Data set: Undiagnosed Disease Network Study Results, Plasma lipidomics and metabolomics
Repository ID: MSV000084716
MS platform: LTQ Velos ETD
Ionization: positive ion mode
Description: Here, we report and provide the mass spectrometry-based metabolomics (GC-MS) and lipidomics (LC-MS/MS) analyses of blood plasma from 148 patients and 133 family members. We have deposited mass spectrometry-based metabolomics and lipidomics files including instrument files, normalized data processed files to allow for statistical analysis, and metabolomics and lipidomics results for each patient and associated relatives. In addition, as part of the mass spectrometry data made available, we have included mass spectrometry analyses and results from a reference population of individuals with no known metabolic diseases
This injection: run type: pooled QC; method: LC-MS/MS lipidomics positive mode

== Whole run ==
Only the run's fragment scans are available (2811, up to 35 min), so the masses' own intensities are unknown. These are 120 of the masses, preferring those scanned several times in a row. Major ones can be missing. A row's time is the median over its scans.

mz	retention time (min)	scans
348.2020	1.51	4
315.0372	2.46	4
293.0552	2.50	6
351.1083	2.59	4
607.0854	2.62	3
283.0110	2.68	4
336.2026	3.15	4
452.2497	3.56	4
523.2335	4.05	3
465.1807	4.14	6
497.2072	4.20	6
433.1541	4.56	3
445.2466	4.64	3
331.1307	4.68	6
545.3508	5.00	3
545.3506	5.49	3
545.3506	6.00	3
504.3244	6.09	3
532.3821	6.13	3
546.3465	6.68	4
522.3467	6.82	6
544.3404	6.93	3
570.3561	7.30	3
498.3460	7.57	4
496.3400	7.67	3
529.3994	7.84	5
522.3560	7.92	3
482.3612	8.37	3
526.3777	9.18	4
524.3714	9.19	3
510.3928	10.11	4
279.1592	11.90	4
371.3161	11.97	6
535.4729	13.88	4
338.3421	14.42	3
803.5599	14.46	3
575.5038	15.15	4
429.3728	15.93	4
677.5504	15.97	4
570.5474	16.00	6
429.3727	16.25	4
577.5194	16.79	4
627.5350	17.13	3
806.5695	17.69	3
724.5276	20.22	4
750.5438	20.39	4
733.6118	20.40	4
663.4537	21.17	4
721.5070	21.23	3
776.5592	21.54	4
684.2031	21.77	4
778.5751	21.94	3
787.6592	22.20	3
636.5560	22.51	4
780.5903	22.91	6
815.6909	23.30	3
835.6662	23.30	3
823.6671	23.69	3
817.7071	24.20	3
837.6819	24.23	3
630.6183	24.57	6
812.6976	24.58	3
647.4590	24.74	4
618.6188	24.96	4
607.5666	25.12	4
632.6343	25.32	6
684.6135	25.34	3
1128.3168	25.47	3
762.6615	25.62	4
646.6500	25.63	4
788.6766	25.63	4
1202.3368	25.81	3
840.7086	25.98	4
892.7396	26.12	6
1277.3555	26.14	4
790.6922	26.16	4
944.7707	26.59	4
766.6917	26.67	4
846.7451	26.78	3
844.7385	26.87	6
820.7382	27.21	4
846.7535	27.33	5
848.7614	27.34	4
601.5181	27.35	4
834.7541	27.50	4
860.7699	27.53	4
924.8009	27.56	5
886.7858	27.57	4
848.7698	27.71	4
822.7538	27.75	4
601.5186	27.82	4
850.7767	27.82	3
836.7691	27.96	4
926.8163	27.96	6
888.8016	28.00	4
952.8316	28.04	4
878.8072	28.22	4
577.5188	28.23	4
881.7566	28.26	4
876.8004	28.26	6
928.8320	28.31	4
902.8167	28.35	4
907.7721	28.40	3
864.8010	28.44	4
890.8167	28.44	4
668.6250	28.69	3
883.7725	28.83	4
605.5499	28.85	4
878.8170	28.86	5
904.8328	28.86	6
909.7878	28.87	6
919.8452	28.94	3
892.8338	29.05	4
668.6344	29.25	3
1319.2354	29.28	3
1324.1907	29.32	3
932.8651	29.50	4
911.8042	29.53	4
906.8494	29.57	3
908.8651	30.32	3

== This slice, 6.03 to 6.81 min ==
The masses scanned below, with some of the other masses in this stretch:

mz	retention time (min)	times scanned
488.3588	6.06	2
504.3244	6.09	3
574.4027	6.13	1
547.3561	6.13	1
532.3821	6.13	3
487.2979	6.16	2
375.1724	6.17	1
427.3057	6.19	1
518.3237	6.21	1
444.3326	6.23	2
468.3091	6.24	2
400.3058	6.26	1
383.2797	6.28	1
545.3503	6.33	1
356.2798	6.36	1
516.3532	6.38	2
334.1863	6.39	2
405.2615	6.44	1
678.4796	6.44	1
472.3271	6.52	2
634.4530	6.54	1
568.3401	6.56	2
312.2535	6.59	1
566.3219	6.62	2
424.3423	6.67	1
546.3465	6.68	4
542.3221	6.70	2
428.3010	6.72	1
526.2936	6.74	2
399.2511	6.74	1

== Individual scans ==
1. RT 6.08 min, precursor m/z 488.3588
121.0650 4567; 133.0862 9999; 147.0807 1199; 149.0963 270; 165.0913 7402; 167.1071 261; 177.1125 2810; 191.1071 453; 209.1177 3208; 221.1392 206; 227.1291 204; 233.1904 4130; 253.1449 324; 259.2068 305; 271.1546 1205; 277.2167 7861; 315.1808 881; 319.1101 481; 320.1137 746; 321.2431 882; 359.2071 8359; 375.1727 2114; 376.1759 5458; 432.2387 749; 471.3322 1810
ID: Likely CC(C)(C)CC(C)(C)c1ccc(OCCOCCOCCOCCOCCOCCO)cc1 (C26H46O7, [M+NH4]+).
Structure candidates for C26H46O7 [M+NH4]+, most likely first:
  CC(C)(C)CC(C)(C)c1ccc(OCCOCCOCCOCCOCCOCCO)cc1 0.72
  not listed 0.28
Fragment ions:
  121.0650 C8H9O+
  147.0807 C10H11O+
  165.0913 C10H13O2+
  191.1071 C12H15O2+
  209.1177 C12H17O3+
  233.1904 C16H25O+
  271.1546 C14H23O5+
  315.1808 C16H27O6+
  359.2071 C18H31O7+
  471.3322 C26H47O7+ (loss of NH3)

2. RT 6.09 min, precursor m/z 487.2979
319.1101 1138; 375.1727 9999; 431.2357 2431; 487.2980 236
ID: [M+H]+ of C29H43O4P; best candidate, uncertain: CC(C)(C)c1cc2c(c(C(C)(C)C)c1)OP(=O)(O)Oc1c(cc(C(C)(C)C)cc1C(C)(C)C)C2.
Structure candidates for C29H43O4P [M+H]+, most likely first:
  CC(C)(C)c1cc2c(c(C(C)(C)C)c1)OP(=O)(O)Oc1c(cc(C(C)(C)C)cc1C(C)(C)C)C2 0.52
  CC(C)(C)c1ccc2c(C(C)(C)C)c1Cc1c(C(C)(C)C)ccc(c1C(C)(C)C)OP(=O)(O)O2 0.04
  COP1(=O)Oc2c(cc(C(C)(C)C)cc2C(C)(C)C)-c2cc(C(C)(C)C)cc(C(C)(C)C)c2O1 0.04
  CC(C)(C)c1cc2c(c(C(C)(C)C)c1)Cc1c(cc(C(C)(C)C)cc1C(C)(C)C)OP(=O)(O)O2 0.04
  not listed 0.36
Fragment ions:
  319.1101 C17H20O4P+
  375.1727 C21H28O4P+
  431.2357 C25H36O4P+ (loss of C4H8)
  487.2980 C29H44O4P+ precursor

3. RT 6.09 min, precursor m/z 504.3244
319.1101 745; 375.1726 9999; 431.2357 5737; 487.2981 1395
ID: Comes out with scan 2, and the two masses fit one molecule, C29H43O4P, as [M+H]+ there and [M+NH4]+ here. That would make the ion C29H47NO4P+.
Structure candidates for C29H43O4P [M+NH4]+, most likely first:
  CC(C)(C)c1cc2c(c(C(C)(C)C)c1)OP(=O)(O)Oc1c(cc(C(C)(C)C)cc1C(C)(C)C)C2 0.47
  not listed 0.53
Fragment ions:
  319.1101 C17H20O4P+
  375.1726 C21H28O4P+
  431.2357 C25H36O4P+ (loss of C4H11N)
  487.2981 C29H44O4P+ (loss of NH3)

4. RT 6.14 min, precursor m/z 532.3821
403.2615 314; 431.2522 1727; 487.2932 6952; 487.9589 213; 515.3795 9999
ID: Ion formula C28H54NO8+; adduct and structure open. A better scan would help confirm this.

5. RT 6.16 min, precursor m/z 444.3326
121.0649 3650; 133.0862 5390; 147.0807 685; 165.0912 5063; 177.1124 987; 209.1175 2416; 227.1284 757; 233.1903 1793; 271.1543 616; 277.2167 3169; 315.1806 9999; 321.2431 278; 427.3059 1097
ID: Likely CC(C)(C)CC(C)(C)c1ccc(OCCOCCOCCOCCOCCO)cc1 (C24H42O6, [M+NH4]+).
Structure candidates for C24H42O6 [M+NH4]+, most likely first:
  CC(C)(C)CC(C)(C)c1ccc(OCCOCCOCCOCCOCCO)cc1 0.71
  CCCCCC(C)(C)c1ccc(OCCOCCOCCOCCOCCO)cc1 0.04
  not listed 0.25
Fragment ions:
  121.0649 C8H9O+
  147.0807 C10H11O+
  165.0912 C10H13O2+
  209.1175 C12H17O3+
  227.1284 C12H19O4+
  233.1903 C16H25O+
  271.1543 C14H23O5+
  315.1806 C16H27O6+
  427.3059 C24H43O6+ (loss of NH3)

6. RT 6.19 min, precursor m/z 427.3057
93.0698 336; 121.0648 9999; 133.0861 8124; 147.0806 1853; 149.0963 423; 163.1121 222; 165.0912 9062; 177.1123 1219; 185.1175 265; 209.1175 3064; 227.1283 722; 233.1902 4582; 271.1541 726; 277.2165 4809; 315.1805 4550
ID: Elutes with scan 5, and together they fit one molecule, C24H42O6, as [M+NH4]+ there and [M+H]+ here. [M+H]+ of C24H42O6; best candidate, uncertain: CC(C)(C)CC(C)(C)c1ccc(OCCOCCOCCOCCOCCO)cc1. Likely class: Benzene and substituted derivatives.
Structure candidates for C24H42O6 [M+H]+, most likely first:
  CC(C)(C)CC(C)(C)c1ccc(OCCOCCOCCOCCOCCO)cc1 0.69
  CCCCCC(C)(C)c1ccc(OCCOCCOCCOCCOCCO)cc1 0.04
  not listed 0.27
Fragment ions:
  121.0648 C8H9O+
  147.0806 C10H11O+
  149.0963 C10H13O+
  165.0912 C10H13O2+
  209.1175 C12H17O3+
  227.1283 C12H19O4+
  233.1902 C16H25O+
  271.1541 C14H23O5+
  277.2165 C18H29O2+
  315.1805 C16H27O6+

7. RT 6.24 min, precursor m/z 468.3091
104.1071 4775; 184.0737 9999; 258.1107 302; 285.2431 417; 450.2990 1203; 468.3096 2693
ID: Level 3: LPC 14:0 | C22H46NO7P | [M+H]+.
Fragment ions:
  104.1071 C5H14NO+
  184.0737 C5H15NO4P+
  285.2431 C17H33O3+
  450.2990 C22H45NO6P+ (loss of H2O)
  468.3096 C22H47NO7P+ precursor

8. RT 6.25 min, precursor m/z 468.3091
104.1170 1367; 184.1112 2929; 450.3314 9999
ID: Best ion formula, uncertain: C22H47NO7P+. Much of the strong signal is not assigned to this ion.

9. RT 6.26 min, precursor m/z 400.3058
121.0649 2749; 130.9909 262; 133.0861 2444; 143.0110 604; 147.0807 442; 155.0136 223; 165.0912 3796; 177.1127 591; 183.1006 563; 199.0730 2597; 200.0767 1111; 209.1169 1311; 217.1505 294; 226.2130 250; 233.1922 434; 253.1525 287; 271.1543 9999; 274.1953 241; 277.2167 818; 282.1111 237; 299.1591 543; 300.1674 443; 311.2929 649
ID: [M+NH4]+ of C22H38O5; best candidate, uncertain: Triton X-45(n=4), CC(C)(C)CC(C)(C)c1ccc(OCCOCCOCCOCCO)cc1. Likely class: Benzene and substituted derivatives.
Structure candidates for C22H38O5 [M+NH4]+, most likely first:
  Triton X-45(n=4), CC(C)(C)CC(C)(C)c1ccc(OCCOCCOCCOCCO)cc1 0.69
  not listed 0.31
Fragment ions:
  121.0649 C8H9O+
  147.0807 C10H11O+
  165.0912 C10H13O2+
  209.1169 C12H17O3+
  271.1543 C14H23O5+

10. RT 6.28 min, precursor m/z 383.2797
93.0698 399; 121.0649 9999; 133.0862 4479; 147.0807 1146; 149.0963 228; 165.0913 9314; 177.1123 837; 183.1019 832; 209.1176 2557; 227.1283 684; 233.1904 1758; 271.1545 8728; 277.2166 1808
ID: Appears at about the same time as scan 9, and together they fit one molecule, C22H38O5, as [M+NH4]+ there and [M+H]+ here. Likely Triton X-45(n=4), CC(C)(C)CC(C)(C)c1ccc(OCCOCCOCCOCCO)cc1 (C22H38O5, [M+H]+). Likely class: Benzene and substituted derivatives.
Structure candidates for C22H38O5 [M+H]+, most likely first:
  Triton X-45(n=4), CC(C)(C)CC(C)(C)c1ccc(OCCOCCOCCOCCO)cc1 0.75
  not listed 0.25
Fragment ions:
  121.0649 C8H9O+
  147.0807 C10H11O+
  165.0913 C10H13O2+
  183.1019 C10H15O3+
  209.1176 C12H17O3+
  227.1283 C12H19O4+
  233.1904 C16H25O+
  271.1545 C14H23O5+
  277.2166 C18H29O2+

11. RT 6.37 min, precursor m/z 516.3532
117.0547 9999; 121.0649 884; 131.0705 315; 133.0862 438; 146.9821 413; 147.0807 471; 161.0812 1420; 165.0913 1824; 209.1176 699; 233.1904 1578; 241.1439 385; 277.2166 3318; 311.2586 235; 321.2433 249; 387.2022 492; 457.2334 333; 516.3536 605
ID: Ion C27H50NO8+, likely [M+NH4]+ of C27H46O8; structure open. Likely class: Benzene and substituted derivatives.
Structure candidates for C27H46O8 [M+NH4]+, most likely first:
  COC(=O)COCCOCCOCCOCCOCCOc1ccc(C(C)(C)CC(C)(C)C)cc1 (in silico) 0.23
  not listed 0.77
Fragment ions:
  117.0547 C5H9O3+
  121.0649 C8H9O+
  147.0807 C10H11O+
  161.0812 C7H13O4+
  165.0913 C10H13O2+
  209.1176 C12H17O3+
  233.1904 C16H25O+
  277.2166 C18H29O2+
  387.2022 C19H31O8+
  516.3536 C27H50NO8+ precursor

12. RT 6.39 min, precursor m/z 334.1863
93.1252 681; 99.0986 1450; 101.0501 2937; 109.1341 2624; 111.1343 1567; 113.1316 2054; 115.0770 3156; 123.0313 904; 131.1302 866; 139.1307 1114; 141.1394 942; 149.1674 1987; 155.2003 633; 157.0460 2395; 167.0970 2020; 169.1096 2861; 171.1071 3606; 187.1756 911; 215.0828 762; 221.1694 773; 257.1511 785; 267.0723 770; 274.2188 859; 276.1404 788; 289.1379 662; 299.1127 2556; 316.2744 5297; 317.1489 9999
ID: Ion formula C15H28NO7+; adduct and structure open. A better scan would help confirm this. Much of the strong signal is not assigned to this ion.

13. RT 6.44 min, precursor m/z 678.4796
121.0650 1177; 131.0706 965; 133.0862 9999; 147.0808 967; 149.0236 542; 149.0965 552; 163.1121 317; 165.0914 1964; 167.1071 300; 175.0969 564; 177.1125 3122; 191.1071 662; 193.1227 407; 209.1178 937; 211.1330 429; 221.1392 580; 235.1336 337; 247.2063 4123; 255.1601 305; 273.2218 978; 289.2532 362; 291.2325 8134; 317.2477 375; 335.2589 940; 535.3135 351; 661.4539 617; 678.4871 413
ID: Tentatively CCCCCCCCCc1ccc(OCCOCCOCCOCCOCCOCCOCCOCCOCCOCCO)cc1 or a related isomer (C35H64O11, [M+NH4]+). Likely class: Phenol ethers.
Structure candidates for C35H64O11 [M+NH4]+, most likely first:
  CCCCCCCCCc1ccc(OCCOCCOCCOCCOCCOCCOCCOCCOCCOCCO)cc1 0.34
  CC(C)CC(C)CC(C)c1ccc(OCCOCCOCCOCCOCCOCCOCCOCCOCCOCCO)cc1 0.06
  CCC(C)CCC(CC)c1ccc(OCCOCCOCCOCCOCCOCCOCCOCCOCCOCCO)cc1 0.06
  CCCCCCC(C)(C)c1ccc(OCCOCCOCCOCCOCCOCCOCCOCCOCCOCCO)cc1 0.04
  CC(C)CCCCCCc1ccc(OCCOCCOCCOCCOCCOCCOCCOCCOCCOCCO)cc1 0.03
  not listed 0.47
Fragment ions:
  121.0650 C8H9O+
  131.0706 C6H11O3+
  133.0862 C6H13O3+
  147.0808 C10H11O+
  149.0236 C8H5O3+
  149.0965 C10H13O+
  165.0914 C10H13O2+
  175.0969 C8H15O4+
  177.1125 C8H17O4+
  191.1071 C12H15O2+
  193.1227 C12H17O2+
  209.1178 C12H17O3+
  211.1330 C12H19O3+
  221.1392 C10H21O5+
  247.2063 C17H27O+
  273.2218 C19H29O+
  291.2325 C19H31O2+
  335.2589 C21H35O3+
  661.4539 C35H65O11+ (loss of NH3)
  678.4871 C35H68NO11+ precursor

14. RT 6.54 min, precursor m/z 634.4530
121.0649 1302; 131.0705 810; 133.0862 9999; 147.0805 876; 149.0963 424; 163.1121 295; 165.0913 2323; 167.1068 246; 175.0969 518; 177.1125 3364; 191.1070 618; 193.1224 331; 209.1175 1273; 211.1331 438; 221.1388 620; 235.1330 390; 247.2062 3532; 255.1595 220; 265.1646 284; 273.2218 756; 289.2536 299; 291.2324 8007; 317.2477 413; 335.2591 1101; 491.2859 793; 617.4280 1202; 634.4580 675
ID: [M+NH4]+ of C33H60O10; best candidate, uncertain: Nonoxynol-9, CCCCCCCCCc1ccc(OCCOCCOCCOCCOCCOCCOCCOCCOCCO)cc1.
Structure candidates for C33H60O10 [M+NH4]+, most likely first:
  Nonoxynol-9, CCCCCCCCCc1ccc(OCCOCCOCCOCCOCCOCCOCCOCCOCCO)cc1 0.52
  CCC(C)CCC(CC)c1ccc(OCCOCCOCCOCCOCCOCCOCCOCCOCCO)cc1 0.07
  CCC(C)CC(C)(CC)c1ccc(OCCOCCOCCOCCOCCOCCOCCOCCOCCO)cc1 0.06
  CCCCCCC(C)(C)c1ccc(OCCOCCOCCOCCOCCOCCOCCOCCOCCO)cc1 0.05
  not listed 0.30
Fragment ions:
  121.0649 C8H9O+
  131.0705 C6H11O3+
  133.0862 C6H13O3+
  147.0805 C10H11O+
  149.0963 C10H13O+
  165.0913 C10H13O2+
  175.0969 C8H15O4+
  177.1125 C8H17O4+
  191.1070 C12H15O2+
  209.1175 C12H17O3+
  211.1331 C12H19O3+
  221.1388 C10H21O5+
  247.2062 C17H27O+
  273.2218 C19H29O+
  291.2324 C19H31O2+
  317.2477 C21H33O2+
  335.2591 C21H35O3+
  491.2859 C24H43O10+
  617.4280 C33H61O10+ (loss of NH3)
  634.4580 C33H64NO10+ precursor

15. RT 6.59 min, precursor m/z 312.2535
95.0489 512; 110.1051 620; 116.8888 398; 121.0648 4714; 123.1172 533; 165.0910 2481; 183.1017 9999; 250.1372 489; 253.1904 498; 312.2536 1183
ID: Likely NP-40, CC(C)(C)CC(C)(C)c1ccc(OCCOCCO)cc1 (C18H30O3, [M+NH4]+).
Structure candidates for C18H30O3 [M+NH4]+, most likely first:
  NP-40, CC(C)(C)CC(C)(C)c1ccc(OCCOCCO)cc1 0.75
  not listed 0.25
Fragment ions:
  95.0489 C6H7O+
  121.0648 C8H9O+
  123.1172 C9H15+
  165.0910 C10H13O2+
  183.1017 C10H15O3+
  312.2536 C18H34NO3+ precursor

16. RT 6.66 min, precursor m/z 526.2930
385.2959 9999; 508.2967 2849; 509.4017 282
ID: Best ion formula, uncertain: C30H36N7O2+. A better scan would help confirm this. Much of the strong signal is not assigned to this ion.

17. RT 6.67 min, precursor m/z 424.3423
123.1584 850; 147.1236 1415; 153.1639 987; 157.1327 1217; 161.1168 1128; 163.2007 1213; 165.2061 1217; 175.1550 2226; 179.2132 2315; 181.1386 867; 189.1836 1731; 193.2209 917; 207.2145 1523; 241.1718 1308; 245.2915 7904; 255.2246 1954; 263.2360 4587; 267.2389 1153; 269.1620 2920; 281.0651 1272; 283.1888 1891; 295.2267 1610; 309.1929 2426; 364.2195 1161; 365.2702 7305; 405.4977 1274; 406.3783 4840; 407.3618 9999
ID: Best ion formula, uncertain: C25H46NO4+.

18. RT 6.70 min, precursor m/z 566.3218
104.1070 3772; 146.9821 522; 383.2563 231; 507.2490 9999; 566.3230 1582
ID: Likely the lipid LPC 20:4 (C28H50NO7P, [M+Na]+).
Fragment ions:
  104.1070 C5H14NO+
  146.9821 C2H5NaO4P+
  507.2490 C25H41NaO7P+ (loss of C3H9N)
  566.3230 C28H50NNaO7P+ precursor

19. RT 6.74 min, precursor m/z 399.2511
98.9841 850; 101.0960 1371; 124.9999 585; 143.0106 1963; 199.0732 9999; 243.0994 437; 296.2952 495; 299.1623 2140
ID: Level 3: C18H39O7P | [M+H]+ | Tri(butoxyethyl)phosphate or isomer | CCCCOCCOP(=O)(OCCOCCCC)OCCOCCCC. Class: Organic acids and derivatives / Organic phosphoric acids and derivatives.
Fragment ions:
  98.9841 H4O4P+
  101.0960 C6H13O+
  124.9999 C2H6O4P+
  143.0106 C2H8O5P+
  199.0732 C6H16O5P+
  243.0994 C8H20O6P+
  299.1623 C12H28O6P+

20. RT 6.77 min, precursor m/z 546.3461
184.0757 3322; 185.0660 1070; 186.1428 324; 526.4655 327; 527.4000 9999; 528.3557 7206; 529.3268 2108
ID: Best ion formula, uncertain: C28H51NO7P+. The selected precursor is its M+2 isotope peak.

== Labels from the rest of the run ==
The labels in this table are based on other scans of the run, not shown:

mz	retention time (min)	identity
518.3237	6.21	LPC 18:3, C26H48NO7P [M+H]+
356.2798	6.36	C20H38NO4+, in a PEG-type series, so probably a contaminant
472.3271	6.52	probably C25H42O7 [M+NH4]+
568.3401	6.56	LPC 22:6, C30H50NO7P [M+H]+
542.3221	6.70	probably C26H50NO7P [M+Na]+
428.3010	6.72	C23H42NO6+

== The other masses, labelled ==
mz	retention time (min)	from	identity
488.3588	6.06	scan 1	likely CC(C)(C)CC(C)(C)c1ccc(OCCOCCOCCOCCOCCOCCO)cc1, C26H46O7 [M+NH4]+, usually a lab contaminant
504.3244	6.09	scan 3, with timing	probably [M+NH4]+ of the molecule that gives 487.2979 (C29H43O4P), usually a lab contaminant
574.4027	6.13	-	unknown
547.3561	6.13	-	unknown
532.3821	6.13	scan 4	probably C28H54NO8+
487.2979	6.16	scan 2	tentatively CC(C)(C)c1cc2c(c(C(C)(C)C)c1)OP(=O)(O)Oc1c(cc(C(C)(C)C)cc1C(C)(C)C)C2, C29H43O4P [M+H]+, usually a lab contaminant
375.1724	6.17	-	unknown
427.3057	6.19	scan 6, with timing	probably [M+H]+ of the molecule that gives 444.3326 (likely CC(C)(C)CC(C)(C)c1ccc(OCCOCCOCCOCCOCCO)cc1), usually a lab contaminant
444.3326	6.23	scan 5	likely CC(C)(C)CC(C)(C)c1ccc(OCCOCCOCCOCCOCCO)cc1, C24H42O6 [M+NH4]+, usually a lab contaminant
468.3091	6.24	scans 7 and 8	LPC 14:0, C22H46NO7P [M+H]+
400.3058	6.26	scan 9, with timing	probably [M+NH4]+ of the molecule that gives 383.2797 (likely Triton X-45(n=4)), usually a lab contaminant
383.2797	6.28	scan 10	likely Triton X-45(n=4), C22H38O5 [M+H]+, usually a lab contaminant
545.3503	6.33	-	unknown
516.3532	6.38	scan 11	probably C27H46O8 [M+NH4]+
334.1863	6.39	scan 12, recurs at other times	probably C15H28NO7+ (the spectrum may be mixed) (perhaps background, or a peak's tail)
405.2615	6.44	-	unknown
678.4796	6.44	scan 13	tentatively CCCCCCCCCc1ccc(OCCOCCOCCOCCOCCOCCOCCOCCOCCOCCO)cc1 or an isomer, C35H64O11 [M+NH4]+, usually a lab contaminant
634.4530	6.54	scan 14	tentatively Nonoxynol-9, C33H60O10 [M+NH4]+, usually a lab contaminant
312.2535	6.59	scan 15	likely NP-40, C18H30O3 [M+NH4]+, usually a lab contaminant
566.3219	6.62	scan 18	likely LPC 20:4, C28H50NO7P [M+Na]+
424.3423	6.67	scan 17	tentatively C25H46NO4+
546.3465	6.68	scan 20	perhaps an isotope peak of C28H51NO7P+
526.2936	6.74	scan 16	tentatively C30H36N7O2+ (the spectrum may be mixed)
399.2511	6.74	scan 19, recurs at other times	tentatively Tri(butoxyethyl)phosphate or an isomer, C18H39O7P [M+H]+, usually a lab contaminant (perhaps background, or a peak's tail)

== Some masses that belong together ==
- At 6.16 min, 2 masses probably come from one molecule, tentatively CC(C)(C)c1cc2c(c(C(C)(C)C)c1)OP(=O)(O)Oc1c(cc(C(C)(C)C)cc1C(C)(C)C)C2 (C29H43O4P), usually a lab contaminant: 487.2979 [M+H]+ and 504.3244 [M+NH4]+.
- At 6.23 min, 2 masses probably come from one molecule, likely CC(C)(C)CC(C)(C)c1ccc(OCCOCCOCCOCCOCCO)cc1 (C24H42O6), usually a lab contaminant: 444.3326 [M+NH4]+ and 427.3057 [M+H]+.
- At 6.28 min, 2 masses probably come from one molecule, likely Triton X-45(n=4) (C22H38O5), usually a lab contaminant: 383.2797 [M+H]+ and 400.3058 [M+NH4]+.